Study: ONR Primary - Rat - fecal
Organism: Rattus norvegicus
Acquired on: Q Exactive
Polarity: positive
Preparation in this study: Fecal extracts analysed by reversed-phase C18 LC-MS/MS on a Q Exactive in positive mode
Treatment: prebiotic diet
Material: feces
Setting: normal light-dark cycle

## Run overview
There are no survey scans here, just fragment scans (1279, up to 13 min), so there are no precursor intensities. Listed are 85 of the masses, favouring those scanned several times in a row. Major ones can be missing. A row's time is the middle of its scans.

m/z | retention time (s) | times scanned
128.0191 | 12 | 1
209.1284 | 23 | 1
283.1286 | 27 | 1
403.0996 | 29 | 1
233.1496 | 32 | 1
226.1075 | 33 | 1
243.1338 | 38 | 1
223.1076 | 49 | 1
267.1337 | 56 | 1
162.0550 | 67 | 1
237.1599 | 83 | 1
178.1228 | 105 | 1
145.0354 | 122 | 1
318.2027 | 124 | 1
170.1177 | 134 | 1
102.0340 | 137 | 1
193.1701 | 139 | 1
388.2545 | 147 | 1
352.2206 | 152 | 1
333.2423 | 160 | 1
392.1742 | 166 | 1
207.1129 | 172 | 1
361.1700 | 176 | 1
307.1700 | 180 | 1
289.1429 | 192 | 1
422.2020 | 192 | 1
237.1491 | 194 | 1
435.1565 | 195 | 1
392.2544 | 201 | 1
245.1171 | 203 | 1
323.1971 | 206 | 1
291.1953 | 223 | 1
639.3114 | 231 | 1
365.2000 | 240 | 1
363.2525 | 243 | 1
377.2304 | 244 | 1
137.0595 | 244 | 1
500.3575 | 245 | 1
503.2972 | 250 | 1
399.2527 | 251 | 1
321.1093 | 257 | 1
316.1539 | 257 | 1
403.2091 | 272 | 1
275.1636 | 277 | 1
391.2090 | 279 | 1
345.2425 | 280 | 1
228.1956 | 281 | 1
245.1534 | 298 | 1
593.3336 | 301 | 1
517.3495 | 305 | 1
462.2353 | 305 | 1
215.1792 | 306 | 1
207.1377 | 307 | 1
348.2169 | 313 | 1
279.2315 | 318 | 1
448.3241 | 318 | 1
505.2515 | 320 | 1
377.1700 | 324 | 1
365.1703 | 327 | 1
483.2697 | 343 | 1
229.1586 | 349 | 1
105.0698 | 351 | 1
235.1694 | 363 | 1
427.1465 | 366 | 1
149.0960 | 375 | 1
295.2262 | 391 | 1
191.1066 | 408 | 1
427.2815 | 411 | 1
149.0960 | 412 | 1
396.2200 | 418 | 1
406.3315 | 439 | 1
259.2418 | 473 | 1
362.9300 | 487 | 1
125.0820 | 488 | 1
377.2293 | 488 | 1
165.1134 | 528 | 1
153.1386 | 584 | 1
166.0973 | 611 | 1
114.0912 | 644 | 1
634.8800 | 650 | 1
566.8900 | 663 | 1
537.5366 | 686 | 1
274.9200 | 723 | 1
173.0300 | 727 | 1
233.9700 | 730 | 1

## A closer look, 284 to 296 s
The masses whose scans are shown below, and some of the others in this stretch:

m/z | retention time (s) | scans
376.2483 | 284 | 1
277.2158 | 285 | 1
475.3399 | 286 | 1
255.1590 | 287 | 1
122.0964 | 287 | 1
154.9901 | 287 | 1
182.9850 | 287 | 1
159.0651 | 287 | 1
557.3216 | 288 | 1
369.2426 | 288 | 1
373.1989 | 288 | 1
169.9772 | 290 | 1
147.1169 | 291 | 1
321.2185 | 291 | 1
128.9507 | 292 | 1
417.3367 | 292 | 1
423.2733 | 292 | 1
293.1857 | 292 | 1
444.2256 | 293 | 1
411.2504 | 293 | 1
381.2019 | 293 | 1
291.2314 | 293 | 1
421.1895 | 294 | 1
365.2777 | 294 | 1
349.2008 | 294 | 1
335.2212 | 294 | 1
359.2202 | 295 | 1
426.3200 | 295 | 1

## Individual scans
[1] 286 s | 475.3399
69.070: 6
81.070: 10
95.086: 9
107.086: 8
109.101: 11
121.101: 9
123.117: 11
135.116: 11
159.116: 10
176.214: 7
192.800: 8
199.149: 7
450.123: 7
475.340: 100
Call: Ion formula probably C29H47O5+. This scan alone may not settle the call. Confidence 0.70.
Peak assignments:
  475.340 precursor
  199.149 C15H19+
  135.116 C10H15+
  123.117 C9H15+
  121.101 C9H13+
  109.101 C8H13+
  107.086 C8H11+
  95.086 C7H11+
  81.070 C6H9+
  69.070 C5H9+

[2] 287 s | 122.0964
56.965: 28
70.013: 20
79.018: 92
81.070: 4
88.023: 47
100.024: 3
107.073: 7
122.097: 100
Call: Ion formula probably C8H12N+. This ion alone may not settle the call. Much of the strong signal is not assigned to this ion.

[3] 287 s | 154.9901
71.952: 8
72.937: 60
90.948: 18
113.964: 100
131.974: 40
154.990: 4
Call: Reads as inorganic or metal-containing ion. Confidence 0.80.

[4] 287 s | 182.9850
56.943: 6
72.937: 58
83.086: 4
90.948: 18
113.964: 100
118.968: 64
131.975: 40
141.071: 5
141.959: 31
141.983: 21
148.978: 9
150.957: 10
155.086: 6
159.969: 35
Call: Reads as inorganic or metal-containing ion. Confidence 0.80.

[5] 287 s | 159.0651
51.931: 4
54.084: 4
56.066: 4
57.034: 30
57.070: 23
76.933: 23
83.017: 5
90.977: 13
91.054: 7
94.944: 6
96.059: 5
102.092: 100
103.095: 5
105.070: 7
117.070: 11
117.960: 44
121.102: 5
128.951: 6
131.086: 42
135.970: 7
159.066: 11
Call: Ion formula probably C7H11O4+. This spectrum alone may not be enough to confirm it.

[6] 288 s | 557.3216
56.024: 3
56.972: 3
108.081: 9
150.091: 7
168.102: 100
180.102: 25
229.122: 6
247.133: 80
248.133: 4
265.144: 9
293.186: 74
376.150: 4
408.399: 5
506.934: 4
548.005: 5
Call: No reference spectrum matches. Tentative formulas, best first: C31H45N2O7+ 0.47. Fragments with one fitting formula: 108.081 C7H10N+.

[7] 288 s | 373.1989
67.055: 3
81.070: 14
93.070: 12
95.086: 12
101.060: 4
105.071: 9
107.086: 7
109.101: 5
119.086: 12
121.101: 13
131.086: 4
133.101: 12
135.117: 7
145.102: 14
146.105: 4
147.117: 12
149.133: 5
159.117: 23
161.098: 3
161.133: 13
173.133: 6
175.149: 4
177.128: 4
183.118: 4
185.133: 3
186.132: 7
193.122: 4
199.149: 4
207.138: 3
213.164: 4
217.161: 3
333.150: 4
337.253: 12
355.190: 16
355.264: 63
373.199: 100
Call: Ion C20H30NaO5+, likely [M+Na]+ of C20H30O5; structure open. Confidence 0.73.
Peak assignments:
  373.199 precursor
  355.190 C20H28NaO4+
  213.164 C16H21+
  207.138 C13H19O2+
  199.149 C15H19+
  193.122 C12H17O2+
  185.133 C14H17+
  183.118 C14H15+
  177.128 C12H17O+
  175.149 C13H19+
  173.133 C13H17+
  161.133 C12H17+
  159.117 C12H15+
  149.133 C11H17+
  147.117 C11H15+
  145.102 C11H13+
  135.117 C10H15+
  133.101 C10H13+
  131.086 C10H11+
  121.101 C9H13+
  119.086 C9H11+
  109.101 C8H13+
  107.086 C8H11+
  105.071 C8H9+
  101.060 C5H9O2+
  95.086 C7H11+
  93.070 C7H9+
  81.070 C6H9+
  67.055 C5H7+

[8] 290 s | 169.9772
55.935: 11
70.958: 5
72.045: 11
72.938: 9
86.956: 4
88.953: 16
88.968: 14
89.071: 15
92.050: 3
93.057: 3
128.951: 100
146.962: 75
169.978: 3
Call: Reads as inorganic or metal-containing ion. Confidence 0.80.

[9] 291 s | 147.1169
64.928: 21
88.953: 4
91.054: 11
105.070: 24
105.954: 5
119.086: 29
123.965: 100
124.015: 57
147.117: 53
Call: Ion formula probably C11H15+. Much of the strong signal is not assigned to this ion.

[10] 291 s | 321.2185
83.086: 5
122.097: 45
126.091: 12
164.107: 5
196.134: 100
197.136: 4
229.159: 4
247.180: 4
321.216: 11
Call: Ion C18H29N2O3+, likely [M+H]+ of C18H28N2O3; structure open. Confidence 0.86.
Peak assignments:
  321.216 precursor
  247.180 C15H23N2O+
  196.134 C11H18NO2+
  164.107 C10H14NO+
  126.091 C7H12NO+
  122.097 C8H12N+
  83.086 C6H11+

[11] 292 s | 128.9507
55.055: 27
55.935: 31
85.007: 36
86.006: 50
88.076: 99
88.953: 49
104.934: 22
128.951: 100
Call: Reads as iron adduct ion (FeC2H3NO2+). This scan alone may not settle the call. Confidence 0.95.

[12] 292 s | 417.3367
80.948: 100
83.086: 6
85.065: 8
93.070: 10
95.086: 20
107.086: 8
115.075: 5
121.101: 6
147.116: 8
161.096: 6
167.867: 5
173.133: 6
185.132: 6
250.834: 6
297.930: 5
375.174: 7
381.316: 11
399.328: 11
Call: Ion C27H45O3+, likely [M+H]+ of C27H44O3; structure open. Much of the strong signal is not assigned to this ion.

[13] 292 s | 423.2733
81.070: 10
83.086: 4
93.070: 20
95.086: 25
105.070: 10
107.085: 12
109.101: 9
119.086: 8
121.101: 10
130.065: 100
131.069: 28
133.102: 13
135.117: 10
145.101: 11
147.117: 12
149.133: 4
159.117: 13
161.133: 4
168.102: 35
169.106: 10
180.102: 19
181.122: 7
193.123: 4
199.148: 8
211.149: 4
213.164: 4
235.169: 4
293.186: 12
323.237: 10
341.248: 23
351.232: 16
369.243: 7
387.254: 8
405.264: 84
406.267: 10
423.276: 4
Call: Ion C24H39O6+, likely [M+H]+ of C24H38O6; structure open. This scan alone may not settle the call. Confidence 0.86.
Peak assignments:
  423.276 precursor
  405.264 C24H37O5+
  387.254 C24H35O4+
  369.243 C24H33O3+
  351.232 C24H31O2+
  341.248 C23H33O2+
  323.237 C23H31O+
  213.164 C16H21+
  211.149 C16H19+
  199.148 C15H19+
  181.122 C11H17O2+
  159.117 C12H15+
  147.117 C11H15+
  145.101 C11H13+
  135.117 C10H15+
  133.102 C10H13+
  121.101 C9H13+
  119.086 C9H11+
  109.101 C8H13+
  107.085 C8H11+
  105.070 C8H9+
  95.086 C7H11+
  93.070 C7H9+
  83.086 C6H11+
  81.070 C6H9+

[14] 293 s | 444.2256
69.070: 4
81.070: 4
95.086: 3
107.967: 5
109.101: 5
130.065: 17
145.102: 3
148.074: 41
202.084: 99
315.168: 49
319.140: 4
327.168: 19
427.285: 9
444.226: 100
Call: Ion formula probably C25H31N3NaO3+. Confidence 0.89.
Peak assignments:
  444.226 precursor
  327.168 C17H24N2NaO3+
  315.168 C16H24N2NaO3+
  202.084 C10H13NNaO2+
  148.074 C7H11NNaO+
  130.065 C9H8N+
  109.101 C8H13+
  81.070 C6H9+

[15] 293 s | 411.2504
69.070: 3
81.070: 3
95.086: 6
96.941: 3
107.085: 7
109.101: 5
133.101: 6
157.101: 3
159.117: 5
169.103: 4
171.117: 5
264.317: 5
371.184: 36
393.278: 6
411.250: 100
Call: Ion formula probably C24H36NaO4+. This scan alone may not settle the call.

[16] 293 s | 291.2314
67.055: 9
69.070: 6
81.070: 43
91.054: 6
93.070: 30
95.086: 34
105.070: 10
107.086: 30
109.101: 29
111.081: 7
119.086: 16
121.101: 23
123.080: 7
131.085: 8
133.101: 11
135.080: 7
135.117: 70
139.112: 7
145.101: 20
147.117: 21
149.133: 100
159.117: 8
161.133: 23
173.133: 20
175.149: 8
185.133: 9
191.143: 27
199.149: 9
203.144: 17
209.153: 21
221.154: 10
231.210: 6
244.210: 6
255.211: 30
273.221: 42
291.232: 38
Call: Ion C19H31O2+, likely [M+H]+ of C19H30O2; structure open. Confidence 0.71.
Peak assignments:
  291.232 precursor
  273.221 C19H29O+
  255.211 C19H27+
  231.210 C17H27+
  221.154 C14H21O2+
  209.153 C13H21O2+
  203.144 C14H19O+
  191.143 C13H19O+
  175.149 C13H19+
  173.133 C13H17+
  161.133 C12H17+
  159.117 C12H15+
  149.133 C11H17+
  147.117 C11H15+
  145.101 C11H13+
  139.112 C9H15O+
  135.117 C10H15+
  135.080 C9H11O+
  133.101 C10H13+
  131.085 C10H11+
  123.080 C8H11O+
  121.101 C9H13+
  119.086 C9H11+
  111.081 C7H11O+
  109.101 C8H13+
  107.086 C8H11+
  105.070 C8H9+
  95.086 C7H11+
  93.070 C7H9+
  91.054 C7H7+
  81.070 C6H9+
  69.070 C5H9+
  67.055 C5H7+
Possible structures for C19H30O2 [M+H]+ (probability):
  androst-5-en-3beta,17beta-diol, CC12CCC(O)CC1=CCC1C2CCC2(C)C(O)CCC12 11%
  something else 89%

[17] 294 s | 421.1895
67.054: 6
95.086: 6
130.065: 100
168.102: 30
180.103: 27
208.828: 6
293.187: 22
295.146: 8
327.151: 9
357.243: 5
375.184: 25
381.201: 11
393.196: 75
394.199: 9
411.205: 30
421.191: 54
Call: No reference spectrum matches. Formula: undetermined. Neutral losses: CO to 393.196, CH2O2 to 375.184. Fragments with one fitting formula: 130.065 C9H8N+, 95.086 C7H11+, 67.054 C5H7+. Possible markers: 130.065 (indole methylene).

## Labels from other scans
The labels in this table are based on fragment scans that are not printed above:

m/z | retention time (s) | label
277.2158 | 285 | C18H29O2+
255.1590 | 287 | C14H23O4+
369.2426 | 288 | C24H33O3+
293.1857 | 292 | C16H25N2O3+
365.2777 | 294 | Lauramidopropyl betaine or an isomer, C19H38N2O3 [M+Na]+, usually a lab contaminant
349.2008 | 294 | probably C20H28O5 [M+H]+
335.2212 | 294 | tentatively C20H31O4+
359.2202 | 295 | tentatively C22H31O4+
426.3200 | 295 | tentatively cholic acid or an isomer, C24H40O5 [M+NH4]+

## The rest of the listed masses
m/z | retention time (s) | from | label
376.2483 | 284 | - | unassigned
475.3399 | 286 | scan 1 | tentatively C29H47O5+
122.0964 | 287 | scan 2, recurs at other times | tentatively C8H12N+ (the spectrum may be mixed) (perhaps background, or a peak's tail)
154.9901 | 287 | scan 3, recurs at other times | probably an inorganic or metal-containing ion (perhaps background, or a peak's tail)
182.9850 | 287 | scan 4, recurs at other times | probably an inorganic or metal-containing ion (perhaps background, or a peak's tail)
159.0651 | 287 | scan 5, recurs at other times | tentatively C7H11O4+ (perhaps background, or a peak's tail)
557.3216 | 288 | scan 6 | unassigned
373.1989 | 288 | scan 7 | probably C20H30O5 [M+Na]+
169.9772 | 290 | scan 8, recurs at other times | probably an inorganic or metal-containing ion (perhaps background, or a peak's tail)
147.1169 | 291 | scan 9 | tentatively C11H15+ (the spectrum may be mixed)
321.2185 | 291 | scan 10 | probably C18H28N2O3 [M+H]+
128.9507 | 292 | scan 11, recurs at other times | probably an iron adduct ion (perhaps background, or a peak's tail)
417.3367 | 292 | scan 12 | probably C27H44O3 [M+H]+ (the spectrum may be mixed)
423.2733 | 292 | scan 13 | probably C24H38O6 [M+H]+
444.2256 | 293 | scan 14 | tentatively C25H31N3NaO3+
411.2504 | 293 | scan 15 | tentatively C24H36NaO4+
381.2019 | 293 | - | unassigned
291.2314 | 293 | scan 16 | probably C19H30O2 [M+H]+
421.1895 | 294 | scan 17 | unassigned